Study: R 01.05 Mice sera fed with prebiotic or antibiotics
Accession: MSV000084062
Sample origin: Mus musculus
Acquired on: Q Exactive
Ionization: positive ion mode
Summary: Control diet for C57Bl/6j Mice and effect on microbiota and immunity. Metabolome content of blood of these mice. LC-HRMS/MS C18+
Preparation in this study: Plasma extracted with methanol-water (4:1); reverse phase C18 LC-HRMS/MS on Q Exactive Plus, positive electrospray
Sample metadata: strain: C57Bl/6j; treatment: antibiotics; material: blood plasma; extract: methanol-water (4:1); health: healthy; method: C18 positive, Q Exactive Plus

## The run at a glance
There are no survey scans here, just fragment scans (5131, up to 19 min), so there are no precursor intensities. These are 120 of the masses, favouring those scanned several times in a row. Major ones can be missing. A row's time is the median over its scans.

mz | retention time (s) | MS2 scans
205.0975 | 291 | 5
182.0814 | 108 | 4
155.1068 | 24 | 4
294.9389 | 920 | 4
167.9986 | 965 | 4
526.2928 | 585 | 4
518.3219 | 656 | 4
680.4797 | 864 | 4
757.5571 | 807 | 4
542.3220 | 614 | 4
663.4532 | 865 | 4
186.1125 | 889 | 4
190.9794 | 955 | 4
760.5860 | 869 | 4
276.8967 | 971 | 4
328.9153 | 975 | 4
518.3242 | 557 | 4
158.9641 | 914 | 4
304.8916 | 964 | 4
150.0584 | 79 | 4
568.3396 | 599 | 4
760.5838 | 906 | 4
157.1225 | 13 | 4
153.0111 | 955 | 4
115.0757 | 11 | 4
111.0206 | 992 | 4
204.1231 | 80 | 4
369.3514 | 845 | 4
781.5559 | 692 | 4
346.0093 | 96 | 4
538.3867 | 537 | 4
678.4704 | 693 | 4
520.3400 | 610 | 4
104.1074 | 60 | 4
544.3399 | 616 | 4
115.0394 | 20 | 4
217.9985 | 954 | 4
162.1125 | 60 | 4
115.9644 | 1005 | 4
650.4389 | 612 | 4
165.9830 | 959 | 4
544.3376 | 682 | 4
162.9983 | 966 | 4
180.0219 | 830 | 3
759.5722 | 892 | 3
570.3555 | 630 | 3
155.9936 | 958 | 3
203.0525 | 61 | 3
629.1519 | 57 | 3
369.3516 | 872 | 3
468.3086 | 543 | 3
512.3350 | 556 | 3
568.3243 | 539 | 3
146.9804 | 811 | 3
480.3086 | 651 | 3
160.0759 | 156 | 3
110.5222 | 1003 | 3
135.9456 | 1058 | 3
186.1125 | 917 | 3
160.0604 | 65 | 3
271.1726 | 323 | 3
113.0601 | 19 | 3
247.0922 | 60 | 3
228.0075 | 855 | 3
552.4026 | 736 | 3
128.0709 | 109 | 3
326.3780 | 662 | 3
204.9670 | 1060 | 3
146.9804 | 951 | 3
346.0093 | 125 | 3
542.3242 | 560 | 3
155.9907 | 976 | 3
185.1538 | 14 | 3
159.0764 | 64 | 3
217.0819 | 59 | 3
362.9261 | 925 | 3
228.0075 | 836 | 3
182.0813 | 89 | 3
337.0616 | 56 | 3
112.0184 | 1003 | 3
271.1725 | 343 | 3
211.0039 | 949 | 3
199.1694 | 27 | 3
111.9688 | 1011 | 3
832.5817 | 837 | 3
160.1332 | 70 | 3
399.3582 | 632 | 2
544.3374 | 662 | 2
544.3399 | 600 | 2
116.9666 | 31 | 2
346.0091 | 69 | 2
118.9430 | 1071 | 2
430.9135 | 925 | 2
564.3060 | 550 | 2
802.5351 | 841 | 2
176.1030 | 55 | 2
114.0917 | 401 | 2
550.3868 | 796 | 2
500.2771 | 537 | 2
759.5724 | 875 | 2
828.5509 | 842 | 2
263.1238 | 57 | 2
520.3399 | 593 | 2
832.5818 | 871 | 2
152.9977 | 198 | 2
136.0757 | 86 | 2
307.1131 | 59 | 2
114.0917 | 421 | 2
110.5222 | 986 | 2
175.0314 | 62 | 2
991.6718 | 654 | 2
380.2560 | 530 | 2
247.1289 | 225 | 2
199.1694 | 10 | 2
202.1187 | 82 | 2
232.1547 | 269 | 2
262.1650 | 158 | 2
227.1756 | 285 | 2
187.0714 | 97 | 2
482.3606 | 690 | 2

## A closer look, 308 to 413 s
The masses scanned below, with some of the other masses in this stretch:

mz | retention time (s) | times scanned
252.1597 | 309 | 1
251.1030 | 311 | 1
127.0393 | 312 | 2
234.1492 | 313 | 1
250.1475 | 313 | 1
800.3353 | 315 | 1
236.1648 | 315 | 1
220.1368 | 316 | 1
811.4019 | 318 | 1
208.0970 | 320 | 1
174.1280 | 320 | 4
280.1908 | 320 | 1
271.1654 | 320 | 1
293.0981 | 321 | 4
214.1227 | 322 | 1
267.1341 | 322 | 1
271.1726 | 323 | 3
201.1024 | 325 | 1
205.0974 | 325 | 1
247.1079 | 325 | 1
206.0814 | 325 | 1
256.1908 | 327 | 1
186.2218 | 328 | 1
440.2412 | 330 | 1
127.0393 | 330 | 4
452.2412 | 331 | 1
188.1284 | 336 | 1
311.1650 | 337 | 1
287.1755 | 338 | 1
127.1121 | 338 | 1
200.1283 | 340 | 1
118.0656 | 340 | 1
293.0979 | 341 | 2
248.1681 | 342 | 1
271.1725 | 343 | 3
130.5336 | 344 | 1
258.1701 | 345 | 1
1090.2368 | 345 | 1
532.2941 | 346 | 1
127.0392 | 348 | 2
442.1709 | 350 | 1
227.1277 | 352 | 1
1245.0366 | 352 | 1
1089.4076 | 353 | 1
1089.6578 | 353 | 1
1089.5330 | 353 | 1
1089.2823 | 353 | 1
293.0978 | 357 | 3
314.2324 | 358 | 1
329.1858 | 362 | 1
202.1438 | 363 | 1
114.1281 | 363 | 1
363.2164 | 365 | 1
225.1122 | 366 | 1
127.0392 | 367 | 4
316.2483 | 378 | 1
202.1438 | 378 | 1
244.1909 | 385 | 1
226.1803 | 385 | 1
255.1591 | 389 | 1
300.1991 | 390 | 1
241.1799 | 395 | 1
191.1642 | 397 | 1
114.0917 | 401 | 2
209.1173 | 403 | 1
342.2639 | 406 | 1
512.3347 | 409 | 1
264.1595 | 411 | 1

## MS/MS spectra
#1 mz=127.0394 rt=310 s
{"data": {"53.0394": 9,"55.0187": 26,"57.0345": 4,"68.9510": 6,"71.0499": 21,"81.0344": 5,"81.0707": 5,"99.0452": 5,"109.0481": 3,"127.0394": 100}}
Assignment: The ion is C6H7O3+. Estimated probability 1.00. Class: Pyrans.
Annotated peaks: 53.0394 C4H5+ loss of C2H2O3; 55.0187 C3H3O+ loss of C3H4O2; 57.0345 C3H5O+ loss of C3H2O2; 71.0499 C4H7O+ loss of C2O2; 81.0344 C5H5O+ loss of CH2O2; 99.0452 C5H7O2+ loss of CO; 127.0394 precursor

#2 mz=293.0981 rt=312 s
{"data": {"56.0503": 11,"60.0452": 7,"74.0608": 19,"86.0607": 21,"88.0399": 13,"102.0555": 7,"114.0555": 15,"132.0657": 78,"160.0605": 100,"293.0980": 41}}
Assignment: [M+H]+, C10H16N2O8, O=C(O)CN(CCN(CC(=O)O)CC(=O)O)CC(=O)O, EDTA [level 2].
Annotated peaks: 56.0503 C3H6N+; 60.0452 C2H6NO+; 74.0608 C3H8NO+; 86.0607 C4H8NO+; 88.0399 C3H6NO2+; 102.0555 C4H8NO2+; 114.0555 C5H8NO2+; 132.0657 C5H10NO3+; 160.0605 C6H10NO4+ (piece *CCN(CC(=O)O)CC(=O)O); 293.0980 precursor

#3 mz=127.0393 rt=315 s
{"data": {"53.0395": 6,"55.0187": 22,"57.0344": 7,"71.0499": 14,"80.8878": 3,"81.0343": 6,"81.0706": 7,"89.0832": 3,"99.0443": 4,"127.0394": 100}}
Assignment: The ion is C6H7O3+. Estimated probability 1.00. Class: Pyrans.
Annotated peaks: 53.0395 C4H5+ loss of C2H2O3; 55.0187 C3H3O+ loss of C3H4O2; 57.0344 C3H5O+ loss of C3H2O2; 71.0499 C4H7O+ loss of C2O2; 81.0343 C5H5O+ loss of CH2O2; 99.0443 C5H7O2+ loss of CO; 127.0394 precursor

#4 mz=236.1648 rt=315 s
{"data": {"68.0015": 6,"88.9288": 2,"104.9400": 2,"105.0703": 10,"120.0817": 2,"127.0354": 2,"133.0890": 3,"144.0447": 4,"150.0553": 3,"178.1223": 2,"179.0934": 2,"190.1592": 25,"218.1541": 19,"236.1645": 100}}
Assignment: C14H22NO2+; most likely C14H21NO2 as [M+H]+. No structure assigned. Estimated probability 0.95.
Annotated peaks: 105.0703 C8H9+; 120.0817 C8H10N+; 133.0890 C9H11N+•; 150.0553 C8H8NO2+ loss of C6H14; 190.1592 C13H20N+ loss of CH2O2; 218.1541 C14H20NO+ loss of H2O; 236.1645 precursor

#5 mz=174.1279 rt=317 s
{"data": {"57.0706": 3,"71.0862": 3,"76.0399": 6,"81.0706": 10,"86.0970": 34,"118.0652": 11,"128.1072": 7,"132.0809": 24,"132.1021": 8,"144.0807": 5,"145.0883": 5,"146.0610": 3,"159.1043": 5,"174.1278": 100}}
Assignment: The ion is C12H16N+. Estimated probability 0.95.
Ranked candidates for C12H15N [M+H]+: 0.40 2,2,4-Trimethyl-1,2-dihydroquinoline, CC1=CC(C)(C)Nc2ccccc21; 0.60 none of these
Annotated peaks: 57.0706 C4H9+; 71.0862 C5H11+; 81.0706 C6H9+ loss of C6H7N; 86.0970 C5H12N+ loss of C7H4; 118.0652 C8H8N+ loss of C4H8; 132.0809 C9H10N+ loss of C3H6; 144.0807 C10H10N+ loss of C2H6; 145.0883 C10H11N+•; 159.1043 C11H13N+•; 174.1278 precursor

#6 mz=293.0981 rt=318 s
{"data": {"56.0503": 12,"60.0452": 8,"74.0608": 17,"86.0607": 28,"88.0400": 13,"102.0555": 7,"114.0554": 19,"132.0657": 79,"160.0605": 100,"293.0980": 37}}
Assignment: [M+H]+ of EDTA (C10H16N2O8); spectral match. O=C(O)CN(CCN(CC(=O)O)CC(=O)O)CC(=O)O.
Annotated peaks: 56.0503 C3H6N+; 60.0452 C2H6NO+; 74.0608 C3H8NO+; 86.0607 C4H8NO+; 88.0400 C3H6NO2+; 102.0555 C4H8NO2+; 114.0554 C5H8NO2+; 132.0657 C5H10NO3+; 160.0605 C6H10NO4+ (piece *CCN(CC(=O)O)CC(=O)O); 293.0980 precursor

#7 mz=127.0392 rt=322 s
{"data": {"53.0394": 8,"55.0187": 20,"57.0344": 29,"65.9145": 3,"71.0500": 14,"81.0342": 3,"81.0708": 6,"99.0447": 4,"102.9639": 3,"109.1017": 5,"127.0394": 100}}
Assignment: The ion is C6H7O3+. Estimated probability 1.00. Class: Pyrans.
Annotated peaks: 53.0394 C4H5+ loss of C2H2O3; 55.0187 C3H3O+ loss of C3H4O2; 57.0344 C3H5O+ loss of C3H2O2; 71.0500 C4H7O+ loss of C2O2; 81.0342 C5H5O+ loss of CH2O2; 99.0447 C5H7O2+ loss of CO; 127.0394 precursor

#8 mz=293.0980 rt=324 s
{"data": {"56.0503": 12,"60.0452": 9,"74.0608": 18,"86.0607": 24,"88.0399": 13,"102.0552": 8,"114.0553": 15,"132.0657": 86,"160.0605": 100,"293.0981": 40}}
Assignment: C10H16N2O8, seen as [M+H]+. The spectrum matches EDTA, O=C(O)CN(CCN(CC(=O)O)CC(=O)O)CC(=O)O (MSI level 2).
Annotated peaks: 56.0503 C3H6N+; 60.0452 C2H6NO+; 74.0608 C3H8NO+; 86.0607 C4H8NO+; 88.0399 C3H6NO2+; 102.0552 C4H8NO2+; 114.0553 C5H8NO2+; 132.0657 C5H10NO3+; 160.0605 C6H10NO4+ (piece *CCN(CC(=O)O)CC(=O)O); 293.0981 precursor

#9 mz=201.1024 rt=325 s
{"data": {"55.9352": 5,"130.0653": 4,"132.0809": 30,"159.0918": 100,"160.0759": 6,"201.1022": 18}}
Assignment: The ion is C12H13N2O+. Estimated probability 0.99.
Annotated peaks: 130.0653 C9H8N+ loss of C3H5NO; 132.0809 C9H10N+ loss of C3H3NO; 159.0918 C10H11N2+ loss of C2H2O; 160.0759 C10H10NO+ loss of C2H3N; 201.1022 precursor

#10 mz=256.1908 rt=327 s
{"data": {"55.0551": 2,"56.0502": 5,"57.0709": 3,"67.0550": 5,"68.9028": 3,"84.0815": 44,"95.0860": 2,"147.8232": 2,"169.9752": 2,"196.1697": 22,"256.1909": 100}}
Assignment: C14H26NO3+; most likely C14H25NO3 as [M+H]+. No structure assigned. Estimated probability 0.91.
Ranked candidates for C14H25NO3 [M+H]+: 0.24 2-[1-(2-hydroxycycloheptyl)piperidin-2-yl]acetic acid, O=C(O)CC1CCCCN1C1CCCCCC1O; 0.76 none of these
Annotated peaks: 55.0551 C4H7+; 56.0502 C3H6N+; 57.0709 C4H9+; 67.0550 C5H7+; 84.0815 C5H10N+; 95.0860 C7H11+; 196.1697 C12H22NO+ loss of C2H4O2; 256.1909 precursor

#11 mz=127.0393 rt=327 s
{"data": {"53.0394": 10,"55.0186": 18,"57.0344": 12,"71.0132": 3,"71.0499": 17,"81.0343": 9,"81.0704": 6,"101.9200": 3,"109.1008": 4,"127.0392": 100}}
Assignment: The ion is C6H7O3+. Estimated probability 1.00. Class: Pyrans.
Annotated peaks: 53.0394 C4H5+ loss of C2H2O3; 55.0186 C3H3O+ loss of C3H4O2; 57.0344 C3H5O+ loss of C3H2O2; 71.0132 C3H3O2+ loss of C3H4O; 71.0499 C4H7O+ loss of C2O2; 81.0343 C5H5O+ loss of CH2O2; 127.0392 precursor

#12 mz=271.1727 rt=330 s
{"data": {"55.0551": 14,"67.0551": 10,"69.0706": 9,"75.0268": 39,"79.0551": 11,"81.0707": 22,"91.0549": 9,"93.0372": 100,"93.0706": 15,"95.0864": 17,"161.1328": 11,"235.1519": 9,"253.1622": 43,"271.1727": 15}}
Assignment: Formula only (level 4): ion C15H27O2S+; adduct uncertain.
Annotated peaks: 55.0551 C4H7+; 67.0551 C5H7+; 69.0706 C5H9+; 75.0268 C3H7S+; 79.0551 C6H7+; 81.0707 C6H9+; 91.0549 C7H7+; 93.0372 C3H9OS+; 93.0706 C7H9+; 95.0864 C7H11+; 161.1328 C12H17+; 235.1519 C15H23S+ loss of 2 H2O; 253.1622 C15H25OS+ loss of H2O; 271.1727 precursor

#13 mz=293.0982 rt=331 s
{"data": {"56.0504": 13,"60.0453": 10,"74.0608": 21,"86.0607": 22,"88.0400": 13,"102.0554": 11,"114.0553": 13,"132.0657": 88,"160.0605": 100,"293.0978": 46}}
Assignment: [M+H]+ of EDTA (C10H16N2O8); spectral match. O=C(O)CN(CCN(CC(=O)O)CC(=O)O)CC(=O)O. (Organic acids and derivatives > Carboxylic acids and derivatives).
Annotated peaks: 56.0504 C3H6N+; 60.0453 C2H6NO+; 74.0608 C3H8NO+; 86.0607 C4H8NO+; 88.0400 C3H6NO2+; 102.0554 C4H8NO2+; 114.0553 C5H8NO2+; 132.0657 C5H10NO3+; 160.0605 C6H10NO4+ (piece *CCN(CC(=O)O)CC(=O)O); 293.0978 precursor

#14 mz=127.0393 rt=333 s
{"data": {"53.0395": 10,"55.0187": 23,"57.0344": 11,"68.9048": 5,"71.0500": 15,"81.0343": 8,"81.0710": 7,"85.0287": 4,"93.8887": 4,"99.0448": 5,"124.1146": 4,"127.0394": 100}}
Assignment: The ion is C6H7O3+. Estimated probability 1.00.
Annotated peaks: 53.0395 C4H5+ loss of C2H2O3; 55.0187 C3H3O+ loss of C3H4O2; 57.0344 C3H5O+ loss of C3H2O2; 71.0500 C4H7O+ loss of C2O2; 81.0343 C5H5O+ loss of CH2O2; 85.0287 C4H5O2+ loss of C2H2O; 99.0448 C5H7O2+ loss of CO; 127.0394 precursor

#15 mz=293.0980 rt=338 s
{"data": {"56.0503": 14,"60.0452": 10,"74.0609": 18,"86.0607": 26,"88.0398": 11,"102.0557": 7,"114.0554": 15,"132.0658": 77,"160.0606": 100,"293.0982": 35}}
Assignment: Neutral formula C10H16N2O8 ([M+H]+); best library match EDTA, SMILES O=C(O)CN(CCN(CC(=O)O)CC(=O)O)CC(=O)O.
Annotated peaks: 56.0503 C3H6N+; 60.0452 C2H6NO+; 74.0609 C3H8NO+; 86.0607 C4H8NO+; 88.0398 C3H6NO2+; 102.0557 C4H8NO2+; 114.0554 C5H8NO2+; 132.0658 C5H10NO3+; 160.0606 C6H10NO4+ (piece *CCN(CC(=O)O)CC(=O)O); 293.0982 precursor

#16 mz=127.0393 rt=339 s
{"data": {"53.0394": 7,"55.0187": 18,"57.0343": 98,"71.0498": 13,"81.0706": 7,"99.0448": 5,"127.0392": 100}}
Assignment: The ion is C6H7O3+. Estimated probability 1.00. Class: Pyrans.
Annotated peaks: 53.0394 C4H5+ loss of C2H2O3; 55.0187 C3H3O+ loss of C3H4O2; 57.0343 C3H5O+ loss of C3H2O2; 71.0498 C4H7O+ loss of C2O2; 99.0448 C5H7O2+ loss of CO; 127.0392 precursor

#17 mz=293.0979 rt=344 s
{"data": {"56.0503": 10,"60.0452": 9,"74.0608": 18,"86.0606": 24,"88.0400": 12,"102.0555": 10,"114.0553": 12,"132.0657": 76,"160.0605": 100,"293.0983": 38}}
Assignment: [M+H]+, C10H16N2O8, O=C(O)CN(CCN(CC(=O)O)CC(=O)O)CC(=O)O, EDTA [level 2]. Belongs to Carboxylic acids and derivatives.
Annotated peaks: 56.0503 C3H6N+; 60.0452 C2H6NO+; 74.0608 C3H8NO+; 86.0606 C4H8NO+; 88.0400 C3H6NO2+; 102.0555 C4H8NO2+; 114.0553 C5H8NO2+; 132.0657 C5H10NO3+; 160.0605 C6H10NO4+ (piece *CCN(CC(=O)O)CC(=O)O); 293.0983 precursor

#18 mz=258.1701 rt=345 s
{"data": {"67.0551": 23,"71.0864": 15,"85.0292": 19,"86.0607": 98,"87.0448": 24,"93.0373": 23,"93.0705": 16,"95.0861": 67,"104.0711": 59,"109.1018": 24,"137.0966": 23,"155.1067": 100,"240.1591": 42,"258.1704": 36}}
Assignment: C13H24NO4+; most likely C13H23NO4 as [M+H]+. No structure assigned. Estimated probability 0.86.
Annotated peaks: 67.0551 C5H7+; 71.0864 C5H11+; 85.0292 C4H5O2+; 86.0607 C4H8NO+; 87.0448 C4H7O2+; 93.0705 C7H9+; 95.0861 C7H11+; 104.0711 C4H10NO2+; 109.1018 C8H13+; 137.0966 C9H13O+; 155.1067 C9H15O2+; 258.1704 precursor

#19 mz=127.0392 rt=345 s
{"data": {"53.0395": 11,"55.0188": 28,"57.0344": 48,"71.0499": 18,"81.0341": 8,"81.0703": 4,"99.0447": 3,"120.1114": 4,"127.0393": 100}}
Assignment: The ion is C6H7O3+. Estimated probability 1.00. Class: Pyrans.
Annotated peaks: 53.0395 C4H5+ loss of C2H2O3; 55.0188 C3H3O+ loss of C3H4O2; 57.0344 C3H5O+ loss of C3H2O2; 71.0499 C4H7O+ loss of C2O2; 81.0341 C5H5O+ loss of CH2O2; 99.0447 C5H7O2+ loss of CO; 127.0393 precursor

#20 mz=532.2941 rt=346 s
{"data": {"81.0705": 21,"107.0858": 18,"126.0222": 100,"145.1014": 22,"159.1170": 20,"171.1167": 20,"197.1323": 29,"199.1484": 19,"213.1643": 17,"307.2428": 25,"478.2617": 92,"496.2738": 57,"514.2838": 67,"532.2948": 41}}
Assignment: C26H46NO8S+; most likely C26H45NO8S as [M+H]+. No structure assigned. Estimated probability 0.98. Class: Steroids and steroid derivatives.
Ranked candidates for C26H45NO8S [M+H]+: 0.23 CC(CC(O)C(=O)NCCS(=O)(=O)O)C1CCC2C3C(O)CC4CC(O)CCC4(C)C3CC(O)C12C; 0.07 CC(CC(O)C(=O)NCCS(=O)(=O)O)C1CC(O)C2C3C(O)CC4CC(O)CCC4(C)C3CCC12C; 0.70 none of these
Annotated peaks: 81.0705 C6H9+; 107.0858 C8H11+; 126.0222 C2H8NO3S+; 145.1014 C11H13+; 159.1170 C12H15+; 171.1167 C13H15+; 199.1484 C15H19+; 213.1643 C16H21+; 307.2428 C23H31+; 496.2738 C26H42NO6S+ loss of 2 H2O; 514.2838 C26H44NO7S+ loss of H2O; 532.2948 precursor

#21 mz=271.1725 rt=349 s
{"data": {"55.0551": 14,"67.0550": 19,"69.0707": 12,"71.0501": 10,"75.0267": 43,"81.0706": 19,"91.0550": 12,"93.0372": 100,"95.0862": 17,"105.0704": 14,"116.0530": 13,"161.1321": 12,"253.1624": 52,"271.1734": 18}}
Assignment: Formula only (level 4): ion C15H27O2S+; adduct uncertain.
Annotated peaks: 55.0551 C4H7+; 67.0550 C5H7+; 69.0707 C5H9+; 71.0501 C4H7O+; 75.0267 C3H7S+; 81.0706 C6H9+; 91.0550 C7H7+; 93.0372 C3H9OS+; 95.0862 C7H11+; 105.0704 C8H9+; 253.1624 C15H25OS+ loss of H2O; 271.1734 precursor

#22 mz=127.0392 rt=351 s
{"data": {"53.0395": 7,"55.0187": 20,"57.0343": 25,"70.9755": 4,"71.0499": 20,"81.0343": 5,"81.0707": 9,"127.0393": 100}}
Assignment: The ion is C6H7O3+. Estimated probability 1.00. Class: Pyrans.
Annotated peaks: 53.0395 C4H5+ loss of C2H2O3; 55.0187 C3H3O+ loss of C3H4O2; 57.0343 C3H5O+ loss of C3H2O2; 71.0499 C4H7O+ loss of C2O2; 81.0343 C5H5O+ loss of CH2O2; 127.0393 precursor

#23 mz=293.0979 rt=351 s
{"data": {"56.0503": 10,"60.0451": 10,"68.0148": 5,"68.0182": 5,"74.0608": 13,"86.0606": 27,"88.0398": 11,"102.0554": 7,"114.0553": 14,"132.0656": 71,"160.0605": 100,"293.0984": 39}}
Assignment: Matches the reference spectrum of EDTA. Formula C10H16N2O8, ion [M+H]+, structure O=C(O)CN(CCN(CC(=O)O)CC(=O)O)CC(=O)O.
Annotated peaks: 56.0503 C3H6N+; 60.0451 C2H6NO+; 74.0608 C3H8NO+; 86.0606 C4H8NO+; 88.0398 C3H6NO2+; 102.0554 C4H8NO2+; 114.0553 C5H8NO2+; 132.0656 C5H10NO3+; 160.0605 C6H10NO4+ (piece *CCN(CC(=O)O)CC(=O)O); 293.0984 precursor

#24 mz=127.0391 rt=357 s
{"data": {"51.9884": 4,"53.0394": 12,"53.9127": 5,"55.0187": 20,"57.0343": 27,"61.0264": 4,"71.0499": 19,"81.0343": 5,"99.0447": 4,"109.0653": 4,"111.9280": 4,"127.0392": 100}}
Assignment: The ion is C6H7O3+. Estimated probability 1.00.
Annotated peaks: 53.0394 C4H5+ loss of C2H2O3; 55.0187 C3H3O+ loss of C3H4O2; 57.0343 C3H5O+ loss of C3H2O2; 71.0499 C4H7O+ loss of C2O2; 81.0343 C5H5O+ loss of CH2O2; 99.0447 C5H7O2+ loss of CO; 127.0392 precursor

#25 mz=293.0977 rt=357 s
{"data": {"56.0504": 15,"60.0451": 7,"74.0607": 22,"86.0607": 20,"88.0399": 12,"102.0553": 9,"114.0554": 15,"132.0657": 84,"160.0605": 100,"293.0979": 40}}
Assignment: Putatively EDTA (C10H16N2O8, [M+H]+): O=C(O)CN(CCN(CC(=O)O)CC(=O)O)CC(=O)O. (Organic acids and derivatives / Carboxylic acids and derivatives).
Annotated peaks: 56.0504 C3H6N+; 60.0451 C2H6NO+; 74.0607 C3H8NO+; 86.0607 C4H8NO+; 88.0399 C3H6NO2+; 102.0553 C4H8NO2+; 114.0554 C5H8NO2+; 132.0657 C5H10NO3+; 160.0605 C6H10NO4+ (piece *CCN(CC(=O)O)CC(=O)O); 293.0979 precursor

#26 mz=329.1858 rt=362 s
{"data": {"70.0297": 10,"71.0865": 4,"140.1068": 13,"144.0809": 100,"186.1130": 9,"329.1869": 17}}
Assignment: C19H25N2O3+; most likely C19H24N2O3 as [M+H]+. No structure assigned. Estimated probability 0.95.
Annotated peaks: 70.0297 C3H4NO+; 71.0865 C5H11+; 140.1068 C8H14NO+; 144.0809 C10H10N+; 186.1130 C9H16NO3+; 329.1869 precursor

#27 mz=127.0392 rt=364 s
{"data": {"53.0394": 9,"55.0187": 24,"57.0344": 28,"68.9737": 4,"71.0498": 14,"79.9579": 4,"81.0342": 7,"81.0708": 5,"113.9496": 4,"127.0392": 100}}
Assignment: The ion is C6H7O3+. Estimated probability 1.00. Class: Pyrans.
Annotated peaks: 53.0394 C4H5+ loss of C2H2O3; 55.0187 C3H3O+ loss of C3H4O2; 57.0344 C3H5O+ loss of C3H2O2; 71.0498 C4H7O+ loss of C2O2; 81.0342 C5H5O+ loss of CH2O2; 127.0392 precursor

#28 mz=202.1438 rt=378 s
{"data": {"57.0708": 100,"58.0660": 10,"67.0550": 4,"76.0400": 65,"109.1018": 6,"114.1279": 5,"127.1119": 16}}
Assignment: [M+H]+, C10H19NO3, CCCCCCCC(=O)NCC(=O)O, Capryloylglycine [level 2].
Annotated peaks: 57.0708 C4H9+ (piece *CCCC); 67.0550 C5H7+; 76.0400 C2H6NO2+; 109.1018 C8H13+ loss of C2H7NO3; 127.1119 C8H15O+ (piece *C(=O)CCCCCCC)

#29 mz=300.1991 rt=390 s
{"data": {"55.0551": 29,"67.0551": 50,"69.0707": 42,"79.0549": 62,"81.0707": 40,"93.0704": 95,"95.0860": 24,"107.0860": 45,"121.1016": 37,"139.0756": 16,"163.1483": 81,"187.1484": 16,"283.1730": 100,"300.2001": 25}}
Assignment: The ion is C16H30NO2S+. Estimated probability 0.93.
Annotated peaks: 55.0551 C4H7+; 67.0551 C5H7+; 69.0707 C5H9+; 79.0549 C6H7+; 81.0707 C6H9+; 93.0704 C7H9+; 95.0860 C7H11+; 107.0860 C8H11+; 121.1016 C9H13+; 139.0756 C8H11O2+; 163.1483 C12H19+; 187.1484 C14H19+; 283.1730 C16H27O2S+ loss of NH3; 300.2001 precursor

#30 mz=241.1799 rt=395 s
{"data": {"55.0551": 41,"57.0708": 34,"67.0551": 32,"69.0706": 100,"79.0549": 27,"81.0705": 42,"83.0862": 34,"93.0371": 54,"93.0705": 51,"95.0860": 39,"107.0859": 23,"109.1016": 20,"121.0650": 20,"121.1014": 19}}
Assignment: The ion is C14H25O3+. Estimated probability 0.99.
Annotated peaks: 55.0551 C4H7+; 57.0708 C4H9+; 67.0551 C5H7+; 69.0706 C5H9+; 79.0549 C6H7+; 81.0705 C6H9+; 83.0862 C6H11+; 93.0705 C7H9+; 95.0860 C7H11+; 107.0859 C8H11+; 109.1016 C8H13+; 121.0650 C8H9O+; 121.1014 C9H13+

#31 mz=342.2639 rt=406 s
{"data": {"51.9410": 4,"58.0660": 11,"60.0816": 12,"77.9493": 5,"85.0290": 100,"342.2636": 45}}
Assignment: The ion is C19H36NO4+. Estimated probability 1.00. Class: Fatty Acyls.
Annotated peaks: 58.0660 C3H8N+; 60.0816 C3H10N+; 85.0290 C4H5O2+; 342.2636 precursor

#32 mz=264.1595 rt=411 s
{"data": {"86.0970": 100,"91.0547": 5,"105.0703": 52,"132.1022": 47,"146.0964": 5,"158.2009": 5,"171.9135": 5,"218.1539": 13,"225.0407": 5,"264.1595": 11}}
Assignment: C15H22NO3+; most likely C15H21NO3 as [M+H]+. No structure assigned. Estimated probability 0.99. Class: Carboxylic acids and derivatives.
Annotated peaks: 86.0970 C5H12N+; 91.0547 C7H7+; 105.0703 C8H9+; 132.1022 C6H14NO2+; 146.0964 C10H12N+; 264.1595 precursor

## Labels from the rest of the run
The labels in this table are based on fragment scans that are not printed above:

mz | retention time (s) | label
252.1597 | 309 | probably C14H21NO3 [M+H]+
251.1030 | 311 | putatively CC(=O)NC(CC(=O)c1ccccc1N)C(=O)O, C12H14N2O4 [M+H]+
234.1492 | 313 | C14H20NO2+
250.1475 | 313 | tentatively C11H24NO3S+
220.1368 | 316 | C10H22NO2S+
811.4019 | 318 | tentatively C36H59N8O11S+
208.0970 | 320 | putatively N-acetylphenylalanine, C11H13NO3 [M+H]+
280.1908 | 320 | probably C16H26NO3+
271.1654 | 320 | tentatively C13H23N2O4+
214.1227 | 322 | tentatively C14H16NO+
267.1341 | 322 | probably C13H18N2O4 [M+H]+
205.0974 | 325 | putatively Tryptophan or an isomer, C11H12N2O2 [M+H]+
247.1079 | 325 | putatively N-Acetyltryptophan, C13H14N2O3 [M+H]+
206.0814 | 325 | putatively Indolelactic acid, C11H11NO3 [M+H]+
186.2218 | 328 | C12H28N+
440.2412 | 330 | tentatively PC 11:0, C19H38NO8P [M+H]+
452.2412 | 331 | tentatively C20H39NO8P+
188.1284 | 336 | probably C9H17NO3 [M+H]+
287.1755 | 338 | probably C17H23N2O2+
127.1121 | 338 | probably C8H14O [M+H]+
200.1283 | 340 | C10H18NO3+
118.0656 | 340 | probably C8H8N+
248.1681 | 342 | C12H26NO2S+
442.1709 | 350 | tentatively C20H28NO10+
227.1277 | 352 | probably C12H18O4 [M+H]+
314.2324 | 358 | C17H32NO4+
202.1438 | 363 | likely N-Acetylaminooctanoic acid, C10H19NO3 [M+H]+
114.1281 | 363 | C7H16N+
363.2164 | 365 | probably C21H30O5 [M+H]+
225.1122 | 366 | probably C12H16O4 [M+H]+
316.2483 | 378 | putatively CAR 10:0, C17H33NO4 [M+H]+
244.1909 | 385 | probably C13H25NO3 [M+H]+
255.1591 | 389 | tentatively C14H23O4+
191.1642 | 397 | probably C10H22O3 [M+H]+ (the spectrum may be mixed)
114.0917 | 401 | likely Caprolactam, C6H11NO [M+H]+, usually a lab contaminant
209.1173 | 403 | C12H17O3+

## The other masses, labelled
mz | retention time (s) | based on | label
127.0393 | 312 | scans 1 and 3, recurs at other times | C6H7O3+ (perhaps background, or a peak's tail)
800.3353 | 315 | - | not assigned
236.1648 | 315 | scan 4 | probably C14H21NO2 [M+H]+
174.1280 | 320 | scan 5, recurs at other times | C12H16N+ (perhaps background, or a peak's tail)
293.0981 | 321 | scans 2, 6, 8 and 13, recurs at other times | putatively EDTA, C10H16N2O8 [M+H]+, usually a lab contaminant (perhaps background, or a peak's tail)
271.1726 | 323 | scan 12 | C15H27O2S+
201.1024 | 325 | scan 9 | C12H13N2O+
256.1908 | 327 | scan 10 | probably C14H25NO3 [M+H]+
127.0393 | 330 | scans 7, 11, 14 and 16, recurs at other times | C6H7O3+ (perhaps background, or a peak's tail)
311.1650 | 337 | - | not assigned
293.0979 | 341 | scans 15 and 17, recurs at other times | putatively EDTA, C10H16N2O8 [M+H]+, usually a lab contaminant (perhaps background, or a peak's tail)
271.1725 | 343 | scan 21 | C15H27O2S+
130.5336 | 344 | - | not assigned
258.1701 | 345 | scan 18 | probably C13H23NO4 [M+H]+
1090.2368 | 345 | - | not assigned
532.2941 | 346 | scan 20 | probably C26H45NO8S [M+H]+
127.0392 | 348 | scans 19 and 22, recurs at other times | C6H7O3+ (perhaps background, or a peak's tail)
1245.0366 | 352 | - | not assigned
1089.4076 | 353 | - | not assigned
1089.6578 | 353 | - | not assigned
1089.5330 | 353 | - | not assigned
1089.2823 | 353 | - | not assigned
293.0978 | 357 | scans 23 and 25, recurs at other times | putatively EDTA, C10H16N2O8 [M+H]+, usually a lab contaminant (perhaps background, or a peak's tail)
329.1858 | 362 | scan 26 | probably C19H24N2O3 [M+H]+
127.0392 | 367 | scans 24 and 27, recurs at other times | C6H7O3+ (perhaps background, or a peak's tail)
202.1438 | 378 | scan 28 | putatively Capryloylglycine, C10H19NO3 [M+H]+
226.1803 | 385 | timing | probably [M+H-H2O]+ of the molecule that gives 244.1909 (C13H25NO3)
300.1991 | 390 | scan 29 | C16H30NO2S+
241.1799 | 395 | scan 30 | C14H25O3+
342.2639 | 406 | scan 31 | C19H36NO4+
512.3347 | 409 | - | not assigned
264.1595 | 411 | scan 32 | probably C15H21NO3 [M+H]+

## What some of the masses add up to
- At 385 s, 2 masses probably come from one molecule, C13H25NO3: 244.1909 [M+H]+ and 226.1803 [M+H-H2O]+.